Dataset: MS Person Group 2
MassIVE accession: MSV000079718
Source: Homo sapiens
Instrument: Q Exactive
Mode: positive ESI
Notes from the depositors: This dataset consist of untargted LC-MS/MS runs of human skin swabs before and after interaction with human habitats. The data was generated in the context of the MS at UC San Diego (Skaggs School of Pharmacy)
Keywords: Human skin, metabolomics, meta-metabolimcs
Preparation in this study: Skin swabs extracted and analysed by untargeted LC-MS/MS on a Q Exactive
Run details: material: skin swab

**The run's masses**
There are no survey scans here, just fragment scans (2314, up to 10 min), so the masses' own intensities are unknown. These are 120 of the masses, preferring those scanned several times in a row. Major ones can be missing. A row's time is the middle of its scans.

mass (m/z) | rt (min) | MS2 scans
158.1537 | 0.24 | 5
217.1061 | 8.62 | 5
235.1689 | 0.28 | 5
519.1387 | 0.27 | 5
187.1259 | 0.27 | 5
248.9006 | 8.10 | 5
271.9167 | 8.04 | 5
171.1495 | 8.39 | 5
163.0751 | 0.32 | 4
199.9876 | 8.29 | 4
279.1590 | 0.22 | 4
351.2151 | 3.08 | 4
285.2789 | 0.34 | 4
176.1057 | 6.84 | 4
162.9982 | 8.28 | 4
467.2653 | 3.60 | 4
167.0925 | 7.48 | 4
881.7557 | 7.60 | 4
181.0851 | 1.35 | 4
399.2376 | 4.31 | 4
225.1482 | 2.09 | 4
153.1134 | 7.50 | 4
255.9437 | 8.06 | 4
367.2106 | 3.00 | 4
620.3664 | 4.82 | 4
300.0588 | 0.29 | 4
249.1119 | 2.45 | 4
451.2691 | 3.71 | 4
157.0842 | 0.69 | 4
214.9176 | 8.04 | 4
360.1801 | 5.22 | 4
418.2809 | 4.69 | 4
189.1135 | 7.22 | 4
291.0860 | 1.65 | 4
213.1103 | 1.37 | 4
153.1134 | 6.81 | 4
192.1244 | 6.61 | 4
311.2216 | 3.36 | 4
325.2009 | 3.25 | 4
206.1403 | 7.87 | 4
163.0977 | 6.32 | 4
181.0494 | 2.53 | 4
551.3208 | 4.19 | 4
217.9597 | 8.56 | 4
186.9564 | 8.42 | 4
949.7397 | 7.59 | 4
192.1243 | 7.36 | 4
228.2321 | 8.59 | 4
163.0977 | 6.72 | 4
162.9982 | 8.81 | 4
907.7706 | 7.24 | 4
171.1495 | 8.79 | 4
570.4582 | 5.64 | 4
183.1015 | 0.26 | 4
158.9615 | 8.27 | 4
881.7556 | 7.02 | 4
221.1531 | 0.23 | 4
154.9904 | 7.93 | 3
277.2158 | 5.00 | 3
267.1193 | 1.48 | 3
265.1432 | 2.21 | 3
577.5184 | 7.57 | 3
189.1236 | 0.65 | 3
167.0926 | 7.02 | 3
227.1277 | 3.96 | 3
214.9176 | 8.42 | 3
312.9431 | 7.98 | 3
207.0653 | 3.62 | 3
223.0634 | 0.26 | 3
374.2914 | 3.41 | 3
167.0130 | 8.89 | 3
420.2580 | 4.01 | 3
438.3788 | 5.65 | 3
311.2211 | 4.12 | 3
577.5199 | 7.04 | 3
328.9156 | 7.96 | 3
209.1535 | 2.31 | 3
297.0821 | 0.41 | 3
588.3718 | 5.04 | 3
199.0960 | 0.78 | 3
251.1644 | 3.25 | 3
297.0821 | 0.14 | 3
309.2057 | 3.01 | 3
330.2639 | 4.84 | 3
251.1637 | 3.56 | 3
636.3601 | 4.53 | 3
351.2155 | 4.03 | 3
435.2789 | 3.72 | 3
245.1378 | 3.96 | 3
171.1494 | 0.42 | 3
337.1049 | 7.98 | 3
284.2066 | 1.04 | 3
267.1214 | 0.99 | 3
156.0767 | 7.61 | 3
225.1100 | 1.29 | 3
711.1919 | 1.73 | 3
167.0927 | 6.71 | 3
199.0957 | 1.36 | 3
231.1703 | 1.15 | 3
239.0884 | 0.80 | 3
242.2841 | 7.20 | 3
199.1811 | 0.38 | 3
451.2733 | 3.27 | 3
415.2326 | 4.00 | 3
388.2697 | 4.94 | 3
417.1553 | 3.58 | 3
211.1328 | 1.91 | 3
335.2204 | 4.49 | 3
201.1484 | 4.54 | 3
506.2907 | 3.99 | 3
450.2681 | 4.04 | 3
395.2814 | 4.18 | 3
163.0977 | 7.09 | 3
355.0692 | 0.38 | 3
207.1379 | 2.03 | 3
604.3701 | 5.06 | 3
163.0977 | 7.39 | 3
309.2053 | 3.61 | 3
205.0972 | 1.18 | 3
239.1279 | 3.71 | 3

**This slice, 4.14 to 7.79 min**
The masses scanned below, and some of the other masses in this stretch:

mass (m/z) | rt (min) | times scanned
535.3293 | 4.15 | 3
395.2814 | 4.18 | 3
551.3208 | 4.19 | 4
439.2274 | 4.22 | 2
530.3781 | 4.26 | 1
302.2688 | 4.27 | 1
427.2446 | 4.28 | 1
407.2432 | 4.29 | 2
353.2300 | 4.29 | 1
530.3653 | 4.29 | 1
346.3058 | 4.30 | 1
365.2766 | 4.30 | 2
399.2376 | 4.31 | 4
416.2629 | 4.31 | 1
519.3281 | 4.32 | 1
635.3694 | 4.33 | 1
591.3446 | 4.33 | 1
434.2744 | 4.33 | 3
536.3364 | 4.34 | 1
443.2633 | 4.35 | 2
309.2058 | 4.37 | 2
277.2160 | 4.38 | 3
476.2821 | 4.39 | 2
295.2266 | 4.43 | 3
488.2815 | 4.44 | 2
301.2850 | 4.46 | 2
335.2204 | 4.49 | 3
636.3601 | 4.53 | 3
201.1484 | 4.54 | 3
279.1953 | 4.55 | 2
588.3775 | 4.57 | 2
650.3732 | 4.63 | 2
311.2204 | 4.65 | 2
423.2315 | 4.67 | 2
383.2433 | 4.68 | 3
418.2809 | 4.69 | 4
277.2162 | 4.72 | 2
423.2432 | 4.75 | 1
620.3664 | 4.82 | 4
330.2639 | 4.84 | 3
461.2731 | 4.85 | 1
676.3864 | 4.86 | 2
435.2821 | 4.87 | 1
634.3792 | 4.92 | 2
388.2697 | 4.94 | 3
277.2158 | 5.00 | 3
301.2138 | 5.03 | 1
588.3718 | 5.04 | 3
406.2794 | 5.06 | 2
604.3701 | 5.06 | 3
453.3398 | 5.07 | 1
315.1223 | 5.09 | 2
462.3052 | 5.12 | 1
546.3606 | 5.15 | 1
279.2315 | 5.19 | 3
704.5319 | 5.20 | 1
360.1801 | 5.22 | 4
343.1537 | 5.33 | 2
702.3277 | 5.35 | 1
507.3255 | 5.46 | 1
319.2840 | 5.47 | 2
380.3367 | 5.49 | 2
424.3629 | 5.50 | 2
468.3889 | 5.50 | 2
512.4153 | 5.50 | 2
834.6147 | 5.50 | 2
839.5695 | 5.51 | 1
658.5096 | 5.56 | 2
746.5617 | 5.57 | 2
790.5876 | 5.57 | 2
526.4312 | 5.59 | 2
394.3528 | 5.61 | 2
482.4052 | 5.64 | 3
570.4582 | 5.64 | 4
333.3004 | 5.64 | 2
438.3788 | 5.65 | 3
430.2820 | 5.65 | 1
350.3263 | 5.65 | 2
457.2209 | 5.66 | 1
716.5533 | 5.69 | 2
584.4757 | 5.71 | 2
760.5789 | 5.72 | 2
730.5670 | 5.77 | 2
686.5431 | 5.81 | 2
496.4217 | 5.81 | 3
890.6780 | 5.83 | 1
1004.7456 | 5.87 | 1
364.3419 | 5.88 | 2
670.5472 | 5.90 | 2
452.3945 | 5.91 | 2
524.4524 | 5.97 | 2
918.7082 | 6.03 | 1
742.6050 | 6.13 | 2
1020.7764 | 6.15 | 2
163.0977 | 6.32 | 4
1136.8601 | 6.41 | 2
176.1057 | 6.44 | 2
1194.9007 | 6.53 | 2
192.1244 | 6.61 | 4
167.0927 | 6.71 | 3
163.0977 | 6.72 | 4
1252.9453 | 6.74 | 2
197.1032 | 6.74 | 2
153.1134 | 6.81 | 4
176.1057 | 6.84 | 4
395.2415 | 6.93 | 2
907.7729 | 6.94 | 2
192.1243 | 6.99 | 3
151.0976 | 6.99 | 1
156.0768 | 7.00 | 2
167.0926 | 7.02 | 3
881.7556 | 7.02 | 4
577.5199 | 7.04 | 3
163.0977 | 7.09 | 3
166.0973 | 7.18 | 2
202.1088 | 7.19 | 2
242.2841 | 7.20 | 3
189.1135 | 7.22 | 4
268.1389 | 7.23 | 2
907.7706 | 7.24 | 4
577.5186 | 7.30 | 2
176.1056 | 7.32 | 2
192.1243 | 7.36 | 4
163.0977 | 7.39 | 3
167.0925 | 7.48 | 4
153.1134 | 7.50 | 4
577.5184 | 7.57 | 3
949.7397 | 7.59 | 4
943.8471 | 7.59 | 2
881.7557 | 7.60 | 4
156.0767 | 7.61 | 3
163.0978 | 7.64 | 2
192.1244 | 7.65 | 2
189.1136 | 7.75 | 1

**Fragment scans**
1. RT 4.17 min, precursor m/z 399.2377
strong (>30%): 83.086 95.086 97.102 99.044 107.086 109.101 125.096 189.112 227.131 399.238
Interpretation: Composition C21H35O7+; not identified further. Confidence 0.94.
Fragment ions:
  83.086: C6H11+
  95.086: C7H11+
  97.102: C7H13+
  99.044: C5H7O2+
  107.086: C8H11+
  109.101: C8H13+
  125.096: C8H13O+
  189.112: C9H17O4+
  399.238: precursor

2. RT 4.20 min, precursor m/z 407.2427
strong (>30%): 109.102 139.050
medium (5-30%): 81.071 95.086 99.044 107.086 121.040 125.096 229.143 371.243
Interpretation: Small ions: 139.050 C6H7N2O2+, 125.096 C8H13O+, 109.102 C8H13+, 107.086 C8H11+, 99.044 C5H7O2+, 95.086 C7H11+, 81.071 C6H9+.

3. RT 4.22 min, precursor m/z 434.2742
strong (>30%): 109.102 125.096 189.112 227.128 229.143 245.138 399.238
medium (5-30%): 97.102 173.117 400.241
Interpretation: C21H40NO8+; most likely C21H36O8 as [M+NH4]+. No structure assigned. Confidence 0.99.
Fragment ions:
  97.102: C7H13+
  109.102: C8H13+
  125.096: C8H13O+
  173.117: C9H17O3+
  189.112: C9H17O4+
  227.128: C12H19O4+
  229.143: C12H21O4+
  245.138: C12H21O5+
  399.238: C21H35O7+ (loss of H2O + NH3)

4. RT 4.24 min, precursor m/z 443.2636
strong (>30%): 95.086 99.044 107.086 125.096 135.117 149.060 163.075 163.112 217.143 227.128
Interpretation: Tentative composition C23H39O8+. Confidence 0.81.
Fragment ions:
  95.086: C7H11+
  99.044: C5H7O2+
  107.086: C8H11+
  125.096: C8H13O+
  135.117: C10H15+
  149.060: C9H9O2+
  163.075: C10H11O2+
  163.112: C11H15O+
  217.143: C11H21O4+
  227.128: C12H19O4+

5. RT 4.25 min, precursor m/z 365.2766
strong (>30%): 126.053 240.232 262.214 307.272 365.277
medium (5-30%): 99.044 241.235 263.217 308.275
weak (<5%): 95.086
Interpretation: [M+Na]+ of C19H38N2O3; probably Lauramidopropyl betaine, CCCCCCCCCCCC(=O)NCCC[N+](C)(C)CC(=O)[O-] or a near isomer. Confidence 0.84.
Fragment ions:
  95.086: C7H11+
  99.044: C5H7O2+
  126.053: C4H9NNaO2+
  240.232: C15H30NO+
  262.214: C15H29NNaO+
  307.272: C17H36N2NaO+ (loss of C2H2O2)
  365.277: precursor

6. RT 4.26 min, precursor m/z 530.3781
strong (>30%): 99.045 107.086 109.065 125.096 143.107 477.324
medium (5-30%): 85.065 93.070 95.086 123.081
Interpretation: Small ions: 143.107 C8H15O2+, 125.096 C8H13O+, 109.065 C7H9O+, 107.086 C8H11+, 99.045 C5H7O2+, 95.086 C7H11+, 93.070 C7H9+, 85.065 C5H9O+.

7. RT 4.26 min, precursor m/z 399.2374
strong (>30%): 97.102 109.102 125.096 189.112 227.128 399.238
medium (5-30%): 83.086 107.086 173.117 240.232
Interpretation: Comes out with scan 3, and together they fit one molecule, C21H36O8, as [M+NH4]+ there and [M+H-H2O]+ here. That would make the ion C21H35O7+.
Fragment ions:
  83.086: C6H11+
  97.102: C7H13+
  107.086: C8H11+
  109.102: C8H13+
  125.096: C8H13O+
  173.117: C9H17O3+
  189.112: C9H17O4+
  227.128: C12H19O4+
  399.238: precursor

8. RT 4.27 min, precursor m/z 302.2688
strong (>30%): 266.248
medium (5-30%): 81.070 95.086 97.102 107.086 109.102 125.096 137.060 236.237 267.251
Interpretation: C17H36NO3+; most likely C17H35NO3 as [M+H]+. No structure assigned. Confidence 0.74.
Fragment ions:
  81.070: C6H9+
  95.086: C7H11+
  97.102: C7H13+
  107.086: C8H11+
  109.102: C8H13+
  125.096: C8H13O+
  236.237: C16H30N+
  266.248: C17H32NO+ (loss of 2 H2O)

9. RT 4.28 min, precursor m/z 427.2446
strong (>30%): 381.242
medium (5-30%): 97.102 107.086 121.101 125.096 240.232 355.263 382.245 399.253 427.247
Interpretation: Tentative composition C24H36NaO5+. This spectrum alone may not be enough to confirm it.

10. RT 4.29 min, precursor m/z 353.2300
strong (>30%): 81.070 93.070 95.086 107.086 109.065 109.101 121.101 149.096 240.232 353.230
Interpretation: Small ions: 149.096 C10H13O+, 121.101 C9H13+, 109.101 C8H13+, 109.065 C7H9O+, 107.086 C8H11+, 95.086 C7H11+, 93.070 C7H9+, 81.070 C6H9+.

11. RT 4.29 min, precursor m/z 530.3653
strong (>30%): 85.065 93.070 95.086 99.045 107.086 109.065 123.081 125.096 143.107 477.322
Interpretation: Small ions: 143.107 C8H15O2+, 125.096 C8H13O+, 109.065 C7H9O+, 107.086 C8H11+, 99.045 C5H7O2+, 95.086 C7H11+, 93.070 C7H9+, 85.065 C5H9O+.

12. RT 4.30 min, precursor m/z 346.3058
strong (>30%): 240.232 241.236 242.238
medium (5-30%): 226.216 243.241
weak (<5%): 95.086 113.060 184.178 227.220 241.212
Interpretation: Tentative composition C18H40N3O3+. This ion alone may not settle the call.

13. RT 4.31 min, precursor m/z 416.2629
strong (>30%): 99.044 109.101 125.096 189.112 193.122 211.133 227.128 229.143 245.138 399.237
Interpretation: Tentative composition C21H38NO7+. Confidence 0.88.
Fragment ions:
  99.044: C5H7O2+
  109.101: C8H13+
  125.096: C8H13O+
  189.112: C9H17O4+
  193.122: C12H17O2+
  211.133: C12H19O3+
  227.128: C12H19O4+
  229.143: C12H21O4+
  245.138: C12H21O5+
  399.237: C21H35O7+ (loss of NH3)

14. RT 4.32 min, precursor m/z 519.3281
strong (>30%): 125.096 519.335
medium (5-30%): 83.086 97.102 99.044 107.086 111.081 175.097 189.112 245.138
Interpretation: Small ions: 125.096 C8H13O+, 111.081 C7H11O+, 107.086 C8H11+, 99.044 C5H7O2+, 97.102 C7H13+, 83.086 C6H11+. Tentative formulas, best first: C25H47N2O9+ 0.16.

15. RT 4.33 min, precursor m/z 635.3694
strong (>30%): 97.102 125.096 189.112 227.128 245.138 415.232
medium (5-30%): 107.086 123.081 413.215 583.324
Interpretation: Small ions: 125.096 C8H13O+, 107.086 C8H11+, 97.102 C7H13+.

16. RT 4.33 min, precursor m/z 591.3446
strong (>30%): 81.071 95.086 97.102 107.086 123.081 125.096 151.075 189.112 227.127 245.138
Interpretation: Small ions: 125.096 C8H13O+, 107.086 C8H11+, 97.102 C7H13+, 95.086 C7H11+, 81.071 C6H9+. Tentative formulas, best first: C33H52O7P+ 0.47.

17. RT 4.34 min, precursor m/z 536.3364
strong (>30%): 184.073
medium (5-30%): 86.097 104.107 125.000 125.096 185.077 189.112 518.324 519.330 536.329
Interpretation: A weak lead: LPC 18:2;O, C26H50NO8P, [M+H]+. Confidence 0.80.
Fragment ions:
  86.097: C5H12N+
  104.107: C5H14NO+
  125.000: C2H6O4P+
  125.096: C8H13O+
  184.073: C5H15NO4P+
  189.112: C9H17O4+
  518.324: C26H49NO7P+ (loss of H2O)
  536.329: precursor

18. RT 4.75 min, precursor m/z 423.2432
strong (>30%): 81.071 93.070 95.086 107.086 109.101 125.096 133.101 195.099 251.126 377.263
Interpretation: Small ions: 133.101 C10H13+, 125.096 C8H13O+, 109.101 C8H13+, 107.086 C8H11+, 95.086 C7H11+, 93.070 C7H9+, 81.071 C6H9+.

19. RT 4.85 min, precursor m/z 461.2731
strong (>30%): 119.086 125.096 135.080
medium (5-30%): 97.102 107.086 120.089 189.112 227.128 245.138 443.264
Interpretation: C23H41O9+; most likely C23H40O9 as [M+H]+. No structure assigned. Confidence 0.87.
Fragment ions:
  97.102: C7H13+
  107.086: C8H11+
  119.086: C9H11+
  125.096: C8H13O+
  135.080: C9H11O+
  189.112: C9H17O4+
  227.128: C12H19O4+
  245.138: C12H21O5+
  443.264: C23H39O8+ (loss of H2O)

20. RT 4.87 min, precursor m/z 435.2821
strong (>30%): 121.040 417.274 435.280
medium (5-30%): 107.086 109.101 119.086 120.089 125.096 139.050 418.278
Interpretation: Small ions: 139.050 C6H7N2O2+, 125.096 C8H13O+, 119.086 C9H11+, 109.101 C8H13+, 107.086 C8H11+. Tentative formulas, best first: C22H40N2NaO5+ 0.11.

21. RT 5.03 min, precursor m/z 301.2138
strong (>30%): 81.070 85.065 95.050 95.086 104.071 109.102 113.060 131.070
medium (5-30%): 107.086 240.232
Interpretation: Tentative composition C18H30NaO2+. Confidence 0.60.
Fragment ions:
  81.070: C6H9+
  85.065: C5H9O+
  95.050: C6H7O+
  95.086: C7H11+
  107.086: C8H11+
  109.102: C8H13+
  113.060: C6H9O2+

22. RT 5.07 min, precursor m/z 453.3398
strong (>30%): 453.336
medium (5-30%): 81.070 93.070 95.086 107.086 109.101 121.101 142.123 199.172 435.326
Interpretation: Small ions: 142.123 C8H16NO+, 121.101 C9H13+, 109.101 C8H13+, 107.086 C8H11+, 95.086 C7H11+, 93.070 C7H9+, 81.070 C6H9+.

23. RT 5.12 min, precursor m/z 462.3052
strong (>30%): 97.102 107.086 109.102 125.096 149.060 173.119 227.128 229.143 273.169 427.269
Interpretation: Tentative composition C23H44NO8+. Confidence 0.80.
Fragment ions:
  97.102: C7H13+
  107.086: C8H11+
  109.102: C8H13+
  125.096: C8H13O+
  149.060: C9H9O2+
  173.119: C12H15N+•
  227.128: C12H19O4+
  229.143: C12H21O4+
  273.169: C14H25O5+
  427.269: C23H39O7+ (loss of H2O + NH3)

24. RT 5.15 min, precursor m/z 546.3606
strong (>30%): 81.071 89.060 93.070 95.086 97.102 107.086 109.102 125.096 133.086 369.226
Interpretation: Small ions: 133.086 C6H13O3+, 125.096 C8H13O+, 109.102 C8H13+, 107.086 C8H11+, 97.102 C7H13+, 95.086 C7H11+, 93.070 C7H9+, 89.060 C4H9O2+, 81.071 C6H9+. Possible markers: 133.086 (polyethylene glycol unit), 89.060 (polyethylene glycol unit). Tentative formulas, best first: C26H53NNaO9+ 0.09.

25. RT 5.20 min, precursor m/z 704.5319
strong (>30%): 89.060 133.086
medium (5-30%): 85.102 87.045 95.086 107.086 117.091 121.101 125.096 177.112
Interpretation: Small ions: 133.086 C6H13O3+, 125.096 C8H13O+, 121.101 C9H13+, 117.091 C6H13O2+, 107.086 C8H11+, 95.086 C7H11+, 89.060 C4H9O2+, 87.045 C4H7O2+, 85.102 C6H13+. Possible markers: 133.086 (polyethylene glycol unit), 89.060 (polyethylene glycol unit). Tentative formulas, best first: C38H74NO10+ 0.41.

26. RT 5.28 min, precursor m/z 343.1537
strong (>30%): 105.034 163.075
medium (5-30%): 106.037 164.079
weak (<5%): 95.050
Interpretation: Tentatively Di(propylene glycol) dibenzoate, CC(COCC(C)OC(=O)c1ccccc1)OC(=O)c1ccccc1 (C20H22O5, [M+H]+). Confidence 0.61. Class: Benzene and substituted derivatives.
Fragment ions:
  105.034: C7H5O+
  163.075: C10H11O2+
Structure candidates for C20H22O5 [M+H]+, most likely first:
  Di(propylene glycol) dibenzoate, CC(COCC(C)OC(=O)c1ccccc1)OC(=O)c1ccccc1, p=61%
  2-(2-benzoyloxypropoxy)propyl benzoate, CC(COC(=O)c1ccccc1)OCC(C)OC(=O)c1ccccc1, p=11%
  3-(3-benzoyloxypropoxy)propyl benzoate, O=C(OCCCOCCCOC(=O)c1ccccc1)c1ccccc1, p=10%
  2-(1-benzoyloxypropan-2-yloxy)propyl benzoate, CC(COC(=O)c1ccccc1)OC(C)COC(=O)c1ccccc1, p=9%
  other, p=9%

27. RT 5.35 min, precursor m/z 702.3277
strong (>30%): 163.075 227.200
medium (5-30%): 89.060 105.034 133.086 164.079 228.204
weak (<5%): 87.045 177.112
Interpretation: Appears at about the same time as scan 26, and the two masses fit one molecule, C20H22O5, as [M+H]+ there and [2M+NH4]+ here. Tentatively Di(propylene glycol) dibenzoate, CC(COCC(C)OC(=O)c1ccccc1)OC(=O)c1ccccc1 (C20H22O5, [2M+NH4]+). Confidence 0.55. Class: Benzene and substituted derivatives. This ion alone may not settle the call.
Fragment ions:
  105.034: C7H5O+
  163.075: C10H11O2+
  227.200: C14H27O2+

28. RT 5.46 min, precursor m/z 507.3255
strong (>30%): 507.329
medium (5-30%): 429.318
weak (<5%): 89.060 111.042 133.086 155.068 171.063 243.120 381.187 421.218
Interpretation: Small ions: 133.086 C6H13O3+, 89.060 C4H9O2+. Possible markers: 133.086 (polyethylene glycol unit), 89.060 (polyethylene glycol unit).

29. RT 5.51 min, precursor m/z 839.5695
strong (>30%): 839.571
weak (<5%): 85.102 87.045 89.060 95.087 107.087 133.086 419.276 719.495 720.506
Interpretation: C41H84NaO15+; most likely C41H84O15 as [M+Na]+. No structure assigned. Confidence 0.78. Class: Organooxygen compounds. This ion alone may not settle the call.
Fragment ions:
  87.045: C4H7O2+
  89.060: C4H9O2+
  133.086: C6H13O3+
  839.571: precursor

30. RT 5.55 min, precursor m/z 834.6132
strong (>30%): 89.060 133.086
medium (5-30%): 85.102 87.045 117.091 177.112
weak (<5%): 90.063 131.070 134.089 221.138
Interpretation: Comes out with scan 29, and together they fit one molecule, C41H84O15, as [M+Na]+ there and [M+NH4]+ here. Tentatively CCCCCCCCCCCCCOCCOCCOCCOCCOCCOCCOCCOCCOCCOCCOCCOCCOCCOCCO or a related isomer (C41H84O15, [M+NH4]+). Confidence 0.51. Class: Organooxygen compounds.
Fragment ions:
  85.102: C6H13+
  87.045: C4H7O2+
  89.060: C4H9O2+
  117.091: C6H13O2+
  131.070: C6H11O3+
  133.086: C6H13O3+
  177.112: C8H17O4+
  221.138: C10H21O5+
Structure candidates for C41H84O15 [M+NH4]+, most likely first:
  CCCCCCCCCCCCCOCCOCCOCCOCCOCCOCCOCCOCCOCCOCCOCCOCCOCCOCCO, p=37%
  CC(C)CCCCCCCCCCOCCOCCOCCOCCOCCOCCOCCOCCOCCOCCOCCOCCOCCOCCO, p=5%
  other, p=58%

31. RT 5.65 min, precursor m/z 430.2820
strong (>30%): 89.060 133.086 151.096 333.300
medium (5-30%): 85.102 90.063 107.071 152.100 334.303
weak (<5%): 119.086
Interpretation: Tentatively 2-[2-(2-tridecoxyethoxy)ethoxy]ethyl hydrogen sulfate, CCCCCCCCCCCCCOCCOCCOCCOS(=O)(=O)O or a related isomer (C19H40O7S, [M+NH4]+). A better scan would help confirm this. Confidence 0.59.
Fragment ions:
  85.102: C6H13+
  89.060: C4H9O2+
  107.071: C4H11O3+
  133.086: C6H13O3+
  151.096: C6H15O4+
  333.300: C19H41O4+ (loss of H3NO3S)

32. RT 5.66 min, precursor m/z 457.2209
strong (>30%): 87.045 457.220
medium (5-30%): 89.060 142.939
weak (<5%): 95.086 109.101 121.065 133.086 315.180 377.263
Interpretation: Elutes with scan 31, and together they fit one molecule, C19H40O7S, as [M+NH4]+ there and [M+2Na-H]+ here. From this scan alone: Small ions: 133.086 C6H13O3+, 121.065 C8H9O+, 109.101 C8H13+, 95.086 C7H11+, 89.060 C4H9O2+, 87.045 C4H7O2+. Possible markers: 89.060 (polyethylene glycol unit).

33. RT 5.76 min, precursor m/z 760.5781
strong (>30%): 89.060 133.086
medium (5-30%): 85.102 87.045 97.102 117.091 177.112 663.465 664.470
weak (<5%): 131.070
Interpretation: Tentatively CCCCCCCCCCCCCCOCCOCCOCCOCCOCCOCCOCCOCCOCCOCCOCCOCCO or a related isomer (C38H78O13, [M+NH4]+). Confidence 0.52. Class: Organooxygen compounds.
Fragment ions:
  85.102: C6H13+
  87.045: C4H7O2+
  89.060: C4H9O2+
  97.102: C7H13+
  117.091: C6H13O2+
  131.070: C6H11O3+
  133.086: C6H13O3+
  177.112: C8H17O4+

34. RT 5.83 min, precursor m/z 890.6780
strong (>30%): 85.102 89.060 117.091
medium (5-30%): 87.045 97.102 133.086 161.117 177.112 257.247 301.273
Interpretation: Tentatively CCCCCCCCCCCCCCCCCOCCOCCOCCOCCOCCOCCOCCOCCOCCOCCOCCOCCOCCOCCO or a related isomer (C45H92O15, [M+NH4]+). Confidence 0.52. Class: Organooxygen compounds.
Fragment ions:
  85.102: C6H13+
  87.045: C4H7O2+
  89.060: C4H9O2+
  97.102: C7H13+
  117.091: C6H13O2+
  133.086: C6H13O3+
  161.117: C8H17O3+
  177.112: C8H17O4+
  257.247: C16H33O2+
  301.273: C18H37O3+

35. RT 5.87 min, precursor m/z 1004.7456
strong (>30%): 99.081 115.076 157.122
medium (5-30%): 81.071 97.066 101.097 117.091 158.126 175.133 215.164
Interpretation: Small ions: 157.122 C9H17O2+, 117.091 C6H13O2+, 115.076 C6H11O2+, 101.097 C6H13O+, 99.081 C6H11O+, 81.071 C6H9+.

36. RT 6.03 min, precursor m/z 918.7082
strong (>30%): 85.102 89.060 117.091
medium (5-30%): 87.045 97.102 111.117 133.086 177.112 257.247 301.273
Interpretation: Small ions: 133.086 C6H13O3+, 117.091 C6H13O2+, 111.117 C8H15+, 97.102 C7H13+, 89.060 C4H9O2+, 87.045 C4H7O2+, 85.102 C6H13+. Possible markers: 133.086 (polyethylene glycol unit), 89.060 (polyethylene glycol unit).

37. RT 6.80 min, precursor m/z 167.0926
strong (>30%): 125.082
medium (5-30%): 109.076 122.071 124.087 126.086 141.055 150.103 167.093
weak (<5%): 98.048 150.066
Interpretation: C7H11N4O+; most likely C7H10N4O as [M+H]+. No structure assigned. Confidence 0.93. Class: Organonitrogen compounds.
Fragment ions:
  109.076: C6H9N2+ (loss of CH2N2O)
  122.071: C6H8N3+ (loss of CH3NO)
  124.087: C6H10N3+ (loss of HNCO)
  125.082: C5H9N4+ (loss of C2H2O)
  167.093: precursor
Structure candidates for C7H10N4O [M+H]+, most likely first:
  CC(=O)Nc1nc(C)nc(C)n1 (in silico), p=6%
  CC(=O)Nc1nnc(C)c(C)n1 (in silico), p=5%
  N-[6-(methylamino)pyrimidin-4-yl]acetamide, CNc1cc(NC(C)=O)ncn1, p=4%
  other, p=85%

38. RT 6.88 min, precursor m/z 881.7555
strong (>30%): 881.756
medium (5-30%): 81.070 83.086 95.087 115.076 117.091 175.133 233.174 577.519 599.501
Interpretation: C55H102NaO6+; most likely C55H102O6 as [M+Na]+. No structure assigned. Confidence 0.86. Class: Glycerolipids. A better scan would help confirm this.
Fragment ions:
  81.070: C6H9+
  83.086: C6H11+
  115.076: C6H11O2+
  117.091: C6H13O2+
  175.133: C9H19O3+
  233.174: C12H25O4+
  881.756: precursor

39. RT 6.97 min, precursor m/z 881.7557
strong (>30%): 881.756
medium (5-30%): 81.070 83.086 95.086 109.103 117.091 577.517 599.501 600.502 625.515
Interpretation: C55H102NaO6+; most likely C55H102O6 as [M+Na]+. No structure assigned. Confidence 0.86. Class: Glycerolipids. A better scan would help confirm this.
Fragment ions:
  81.070: C6H9+
  83.086: C6H11+
  95.086: C7H11+
  117.091: C6H13O2+
  625.515: C39H70NaO4+
  881.756: precursor

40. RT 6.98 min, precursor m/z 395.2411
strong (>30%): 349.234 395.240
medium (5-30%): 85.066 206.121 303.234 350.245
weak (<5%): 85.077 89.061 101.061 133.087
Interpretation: Tentative composition C20H36NaO6+. Confidence 0.66.
Fragment ions:
  101.061: C5H9O2+
  349.234: C19H34NaO4+ (loss of CH2O2)
  395.240: precursor

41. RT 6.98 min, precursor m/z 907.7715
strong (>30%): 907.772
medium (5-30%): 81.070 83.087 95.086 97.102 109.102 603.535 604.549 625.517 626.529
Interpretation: Tentative composition C57H104NaO6+. Confidence 0.56. Class: Glycerolipids.
Fragment ions:
  81.070: C6H9+
  95.086: C7H11+
  97.102: C7H13+
  626.529: C41H70O4+•
  907.772: precursor

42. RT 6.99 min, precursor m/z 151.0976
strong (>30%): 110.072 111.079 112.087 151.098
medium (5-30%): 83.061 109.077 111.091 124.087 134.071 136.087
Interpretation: Composition C7H11N4+; not identified further. Confidence 0.99.
Fragment ions:
  83.061: C4H7N2+ (loss of C3H4N2)
  109.077: C6H9N2+ (loss of CH2N2)
  110.072: C5H8N3+ (loss of C2H3N)
  111.091: C6H11N2+ (loss of CN2)
  112.087: C5H10N3+ (loss of C2HN)
  124.087: C6H10N3+ (loss of HCN)
  134.071: C7H8N3+ (loss of NH3)
  151.098: precursor

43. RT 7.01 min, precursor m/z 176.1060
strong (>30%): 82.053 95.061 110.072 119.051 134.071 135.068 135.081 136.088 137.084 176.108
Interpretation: Tentative composition C11H14NO+. A better scan would help confirm this.

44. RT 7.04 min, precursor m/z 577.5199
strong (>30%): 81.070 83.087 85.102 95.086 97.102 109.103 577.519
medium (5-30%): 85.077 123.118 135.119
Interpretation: Small ions: 97.102 C7H13+, 95.086 C7H11+, 85.102 C6H13+, 81.070 C6H9+.

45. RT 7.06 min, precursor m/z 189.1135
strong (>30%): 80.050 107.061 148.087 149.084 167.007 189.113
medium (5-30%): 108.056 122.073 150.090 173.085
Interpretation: Tentative composition C10H13N4+. Confidence 0.88.
Fragment ions:
  80.050: C5H6N+
  107.061: C6H7N2+ (loss of C4H6N2)
  108.056: C5H6N3+ (loss of C5H7N)
  148.087: C8H10N3+ (loss of C2H3N)
  189.113: precursor

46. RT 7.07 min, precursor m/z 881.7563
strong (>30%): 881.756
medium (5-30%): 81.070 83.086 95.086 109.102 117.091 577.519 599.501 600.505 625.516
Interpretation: C55H102NaO6+; most likely C55H102O6 as [M+Na]+. No structure assigned. Confidence 0.86. Class: Glycerolipids. A better scan would help confirm this.
Fragment ions:
  81.070: C6H9+
  83.086: C6H11+
  95.086: C7H11+
  109.102: C8H13+
  117.091: C6H13O2+
  625.516: C39H70NaO4+
  881.756: precursor

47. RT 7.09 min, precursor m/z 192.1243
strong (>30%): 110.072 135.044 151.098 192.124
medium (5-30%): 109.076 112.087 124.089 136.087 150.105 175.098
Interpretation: Composition C9H14N5+; not identified further. Confidence 0.96.
Fragment ions:
  109.076: C6H9N2+ (loss of C3H5N3)
  110.072: C5H8N3+ (loss of C4H6N2)
  112.087: C5H10N3+ (loss of C4H4N2)
  136.087: C7H10N3+ (loss of C2H4N2)
  151.098: C7H11N4+ (loss of C2H3N)
  175.098: C9H11N4+ (loss of NH3)
  192.124: precursor

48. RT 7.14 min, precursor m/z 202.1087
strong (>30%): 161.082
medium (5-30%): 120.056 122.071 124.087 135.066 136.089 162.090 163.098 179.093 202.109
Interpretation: Composition C10H12N5+; not identified further. Confidence 0.99.
Fragment ions:
  120.056: C6H6N3+ (loss of C4H6N2)
  122.071: C6H8N3+ (loss of C4H4N2)
  124.087: C6H10N3+ (loss of C4H2N2)
  135.066: C6H7N4+ (loss of C4H5N)
  161.082: C8H9N4+ (loss of C2H3N)
  162.090: C8H10N4+•
  163.098: C8H11N4+ (loss of C2HN)
  202.109: precursor

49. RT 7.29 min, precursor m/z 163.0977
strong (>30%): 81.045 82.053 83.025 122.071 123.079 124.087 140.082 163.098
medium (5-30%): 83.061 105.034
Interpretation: Composition C8H11N4+; not identified further. Confidence 1.00.
Fragment ions:
  81.045: C4H5N2+ (loss of C4H6N2)
  83.061: C4H7N2+ (loss of C4H4N2)
  122.071: C6H8N3+ (loss of C2H3N)
  124.087: C6H10N3+ (loss of C2HN)
  163.098: precursor

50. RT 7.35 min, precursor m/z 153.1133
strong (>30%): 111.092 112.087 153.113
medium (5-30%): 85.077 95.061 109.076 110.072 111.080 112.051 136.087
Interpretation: Composition C7H13N4+; not identified further. Confidence 1.00.
Fragment ions:
  85.077: C4H9N2+ (loss of C3H4N2)
  95.061: C5H7N2+ (loss of C2H6N2)
  109.076: C6H9N2+ (loss of CH4N2)
  110.072: C5H8N3+ (loss of C2H5N)
  111.092: C6H11N2+ (loss of CH2N2)
  112.087: C5H10N3+ (loss of C2H3N)
  136.087: C7H10N3+ (loss of NH3)
  153.113: precursor

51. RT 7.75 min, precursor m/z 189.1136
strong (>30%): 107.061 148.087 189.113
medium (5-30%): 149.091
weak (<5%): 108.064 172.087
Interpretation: Composition C10H13N4+; not identified further. Confidence 0.99.
Fragment ions:
  107.061: C6H7N2+ (loss of C4H6N2)
  148.087: C8H10N3+ (loss of C2H3N)
  189.113: precursor

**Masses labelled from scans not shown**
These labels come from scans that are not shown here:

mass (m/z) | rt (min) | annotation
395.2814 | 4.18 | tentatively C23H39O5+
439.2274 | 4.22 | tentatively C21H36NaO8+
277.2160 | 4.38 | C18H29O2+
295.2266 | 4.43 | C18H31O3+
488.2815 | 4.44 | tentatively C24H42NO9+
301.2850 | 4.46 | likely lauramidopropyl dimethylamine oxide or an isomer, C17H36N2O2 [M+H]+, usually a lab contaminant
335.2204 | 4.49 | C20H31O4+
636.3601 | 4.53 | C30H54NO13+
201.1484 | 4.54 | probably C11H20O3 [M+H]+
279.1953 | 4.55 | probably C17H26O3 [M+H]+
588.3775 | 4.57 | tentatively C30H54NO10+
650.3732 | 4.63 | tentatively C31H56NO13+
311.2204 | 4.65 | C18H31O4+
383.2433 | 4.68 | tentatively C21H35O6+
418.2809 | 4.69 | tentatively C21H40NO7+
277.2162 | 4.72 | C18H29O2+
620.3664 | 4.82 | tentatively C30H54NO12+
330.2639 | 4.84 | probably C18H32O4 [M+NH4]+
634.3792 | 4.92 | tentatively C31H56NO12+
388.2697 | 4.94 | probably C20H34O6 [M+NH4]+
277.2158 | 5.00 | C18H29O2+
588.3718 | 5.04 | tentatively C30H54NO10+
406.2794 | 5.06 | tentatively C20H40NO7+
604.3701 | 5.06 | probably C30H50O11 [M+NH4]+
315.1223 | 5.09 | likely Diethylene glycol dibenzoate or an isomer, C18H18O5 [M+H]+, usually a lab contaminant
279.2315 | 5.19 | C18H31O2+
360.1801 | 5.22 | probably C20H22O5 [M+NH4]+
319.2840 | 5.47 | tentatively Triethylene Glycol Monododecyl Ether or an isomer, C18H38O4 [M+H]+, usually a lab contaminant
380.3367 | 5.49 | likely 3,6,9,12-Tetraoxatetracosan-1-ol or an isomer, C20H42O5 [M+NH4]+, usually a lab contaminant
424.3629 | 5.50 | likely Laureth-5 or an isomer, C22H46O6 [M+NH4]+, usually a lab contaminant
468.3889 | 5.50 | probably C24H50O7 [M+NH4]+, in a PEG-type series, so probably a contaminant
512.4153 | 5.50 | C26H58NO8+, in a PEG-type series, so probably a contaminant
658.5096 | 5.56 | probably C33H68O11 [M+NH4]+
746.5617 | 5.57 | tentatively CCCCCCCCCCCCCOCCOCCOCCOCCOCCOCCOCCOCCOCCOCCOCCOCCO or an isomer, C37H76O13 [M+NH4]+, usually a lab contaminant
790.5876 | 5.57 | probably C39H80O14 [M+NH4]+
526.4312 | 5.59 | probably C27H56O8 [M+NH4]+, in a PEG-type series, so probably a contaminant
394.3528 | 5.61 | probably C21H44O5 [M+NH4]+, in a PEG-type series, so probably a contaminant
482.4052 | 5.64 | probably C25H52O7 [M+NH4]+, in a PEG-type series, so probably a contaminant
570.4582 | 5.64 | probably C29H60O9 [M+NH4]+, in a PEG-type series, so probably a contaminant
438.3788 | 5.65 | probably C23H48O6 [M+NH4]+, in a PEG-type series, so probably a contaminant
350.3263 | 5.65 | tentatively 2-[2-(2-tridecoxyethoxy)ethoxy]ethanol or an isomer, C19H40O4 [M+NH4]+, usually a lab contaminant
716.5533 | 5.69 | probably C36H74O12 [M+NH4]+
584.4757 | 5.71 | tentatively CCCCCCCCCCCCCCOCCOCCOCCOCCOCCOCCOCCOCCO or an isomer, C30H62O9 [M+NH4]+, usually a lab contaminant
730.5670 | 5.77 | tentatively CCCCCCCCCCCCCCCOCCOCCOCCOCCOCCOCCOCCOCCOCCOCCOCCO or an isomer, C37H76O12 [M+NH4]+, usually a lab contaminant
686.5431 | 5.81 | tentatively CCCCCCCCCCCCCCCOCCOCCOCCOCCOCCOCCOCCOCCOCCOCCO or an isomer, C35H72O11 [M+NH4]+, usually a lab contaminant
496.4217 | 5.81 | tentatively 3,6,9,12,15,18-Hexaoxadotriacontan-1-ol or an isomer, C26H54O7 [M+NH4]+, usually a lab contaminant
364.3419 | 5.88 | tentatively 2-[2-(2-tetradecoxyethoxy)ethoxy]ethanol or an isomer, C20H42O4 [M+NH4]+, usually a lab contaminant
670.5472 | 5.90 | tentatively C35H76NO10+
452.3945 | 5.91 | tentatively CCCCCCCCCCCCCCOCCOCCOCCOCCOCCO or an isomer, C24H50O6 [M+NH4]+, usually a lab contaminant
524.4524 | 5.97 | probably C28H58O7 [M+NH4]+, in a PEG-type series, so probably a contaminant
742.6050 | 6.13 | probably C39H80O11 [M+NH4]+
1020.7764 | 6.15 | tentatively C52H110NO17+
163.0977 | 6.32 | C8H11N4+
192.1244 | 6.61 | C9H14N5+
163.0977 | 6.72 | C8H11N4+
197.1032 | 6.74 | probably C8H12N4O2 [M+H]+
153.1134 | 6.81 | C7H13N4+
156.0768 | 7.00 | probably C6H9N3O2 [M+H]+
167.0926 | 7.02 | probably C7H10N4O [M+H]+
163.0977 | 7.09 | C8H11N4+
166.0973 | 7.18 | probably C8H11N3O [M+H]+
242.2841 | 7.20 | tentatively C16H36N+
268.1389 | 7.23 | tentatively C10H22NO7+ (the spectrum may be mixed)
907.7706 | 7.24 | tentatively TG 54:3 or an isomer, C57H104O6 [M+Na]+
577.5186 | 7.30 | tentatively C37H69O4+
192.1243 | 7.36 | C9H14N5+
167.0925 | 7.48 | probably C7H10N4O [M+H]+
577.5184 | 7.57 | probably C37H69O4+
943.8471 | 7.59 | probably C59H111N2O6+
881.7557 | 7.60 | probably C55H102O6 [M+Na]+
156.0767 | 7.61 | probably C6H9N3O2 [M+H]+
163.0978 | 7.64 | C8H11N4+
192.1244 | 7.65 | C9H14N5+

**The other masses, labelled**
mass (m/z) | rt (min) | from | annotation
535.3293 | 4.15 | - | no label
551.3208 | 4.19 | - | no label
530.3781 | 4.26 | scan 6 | no label
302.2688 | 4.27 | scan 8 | probably C17H35NO3 [M+H]+
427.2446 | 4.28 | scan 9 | tentatively C24H36NaO5+
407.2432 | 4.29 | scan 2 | no label
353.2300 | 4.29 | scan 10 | no label
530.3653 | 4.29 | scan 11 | no label
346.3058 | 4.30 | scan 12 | tentatively C18H40N3O3+
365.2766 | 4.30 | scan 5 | likely Lauramidopropyl betaine or an isomer, C19H38N2O3 [M+Na]+, usually a lab contaminant
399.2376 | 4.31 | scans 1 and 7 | probably C21H34O7 [M+H]+
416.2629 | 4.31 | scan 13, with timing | probably [M+NH4]+ of the molecule that gives 399.2376 (C21H34O7)
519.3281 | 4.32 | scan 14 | no label
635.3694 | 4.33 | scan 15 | no label
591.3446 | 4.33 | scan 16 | no label
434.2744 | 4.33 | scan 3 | probably C21H36O8 [M+NH4]+
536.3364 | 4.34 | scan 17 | tentatively LPC 18:2;O, C26H50NO8P [M+H]+
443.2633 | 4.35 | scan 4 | tentatively C23H39O8+
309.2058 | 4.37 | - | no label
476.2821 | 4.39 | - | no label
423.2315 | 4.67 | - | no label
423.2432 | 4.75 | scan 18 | no label
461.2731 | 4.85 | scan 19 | probably C23H40O9 [M+H]+
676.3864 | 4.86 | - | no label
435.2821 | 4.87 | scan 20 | no label
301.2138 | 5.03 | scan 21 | tentatively C18H30NaO2+
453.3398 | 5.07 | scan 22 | no label
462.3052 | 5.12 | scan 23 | tentatively C23H44NO8+
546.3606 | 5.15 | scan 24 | no label
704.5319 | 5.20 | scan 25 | no label
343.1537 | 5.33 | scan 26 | tentatively Di(propylene glycol) dibenzoate, C20H22O5 [M+H]+, usually a lab contaminant
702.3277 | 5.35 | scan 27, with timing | probably [2M+NH4]+ of the molecule that gives 343.1537 (tentatively Di(propylene glycol) dibenzoate), usually a lab contaminant
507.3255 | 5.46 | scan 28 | no label
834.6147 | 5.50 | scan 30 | tentatively CCCCCCCCCCCCCOCCOCCOCCOCCOCCOCCOCCOCCOCCOCCOCCOCCOCCOCCO or an isomer, C41H84O15 [M+NH4]+, usually a lab contaminant
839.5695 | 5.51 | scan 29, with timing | probably [M+Na]+ of the molecule that gives 834.6147 (C41H84O15), usually a lab contaminant
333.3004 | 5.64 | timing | probably [M+H]+ of the molecule that gives 350.3263 (tentatively 2-[2-(2-tridecoxyethoxy)ethoxy]ethanol or an isomer), usually a lab contaminant
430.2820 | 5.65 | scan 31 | tentatively 2-[2-(2-tridecoxyethoxy)ethoxy]ethyl hydrogen sulfate or an isomer, C19H40O7S [M+NH4]+, usually a lab contaminant
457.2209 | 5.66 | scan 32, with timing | probably [M+2Na-H]+ of the molecule that gives 430.2820 (C19H40O7S), usually a lab contaminant
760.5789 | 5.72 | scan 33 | tentatively CCCCCCCCCCCCCCOCCOCCOCCOCCOCCOCCOCCOCCOCCOCCOCCOCCO or an isomer, C38H78O13 [M+NH4]+, usually a lab contaminant
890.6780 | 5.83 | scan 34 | tentatively CCCCCCCCCCCCCCCCCOCCOCCOCCOCCOCCOCCOCCOCCOCCOCCOCCOCCOCCOCCO or an isomer, C45H92O15 [M+NH4]+, usually a lab contaminant
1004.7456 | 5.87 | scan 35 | no label
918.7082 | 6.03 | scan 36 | no label
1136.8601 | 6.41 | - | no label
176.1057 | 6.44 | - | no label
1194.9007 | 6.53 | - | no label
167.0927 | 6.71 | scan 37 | probably C7H10N4O [M+H]+
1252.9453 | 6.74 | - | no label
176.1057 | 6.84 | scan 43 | tentatively C11H14NO+
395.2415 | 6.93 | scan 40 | tentatively C20H36NaO6+
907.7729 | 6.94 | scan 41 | tentatively C57H104NaO6+
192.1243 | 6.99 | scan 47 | C9H14N5+
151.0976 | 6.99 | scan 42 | C7H11N4+
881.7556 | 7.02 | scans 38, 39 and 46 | probably C55H102O6 [M+Na]+
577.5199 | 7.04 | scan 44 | no label
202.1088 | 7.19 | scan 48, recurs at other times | C10H12N5+ (perhaps background, or a peak's tail)
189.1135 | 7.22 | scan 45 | tentatively C10H13N4+
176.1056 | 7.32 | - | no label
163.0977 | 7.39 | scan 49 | C8H11N4+
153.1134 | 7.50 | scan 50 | C7H13N4+
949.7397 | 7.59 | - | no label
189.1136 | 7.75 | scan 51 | C10H13N4+

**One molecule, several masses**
- At 4.31 min, 2 masses probably come from one molecule, C21H34O7: 399.2376 [M+H]+ and 416.2629 [M+NH4]+.
- At 5.33 min, 2 masses probably come from one molecule, tentatively Di(propylene glycol) dibenzoate (C20H22O5), usually a lab contaminant: 343.1537 [M+H]+ and 702.3277 [2M+NH4]+.
- At 5.50 min, 2 masses probably come from one molecule, tentatively CCCCCCCCCCCCCOCCOCCOCCOCCOCCOCCOCCOCCOCCOCCOCCOCCOCCOCCO or an isomer (C41H84O15), usually a lab contaminant: 834.6147 [M+NH4]+ and 839.5695 [M+Na]+.
- At 5.65 min, 2 masses probably come from one molecule, tentatively 2-[2-(2-tridecoxyethoxy)ethoxy]ethyl hydrogen sulfate or an isomer (C19H40O7S), usually a lab contaminant: 430.2820 [M+NH4]+ and 457.2209 [M+2Na-H]+.
- At 5.65 min, 2 masses probably come from one molecule, tentatively 2-[2-(2-tridecoxyethoxy)ethoxy]ethanol or an isomer (C19H40O4), usually a lab contaminant: 350.3263 [M+NH4]+ and 333.3004 [M+H]+.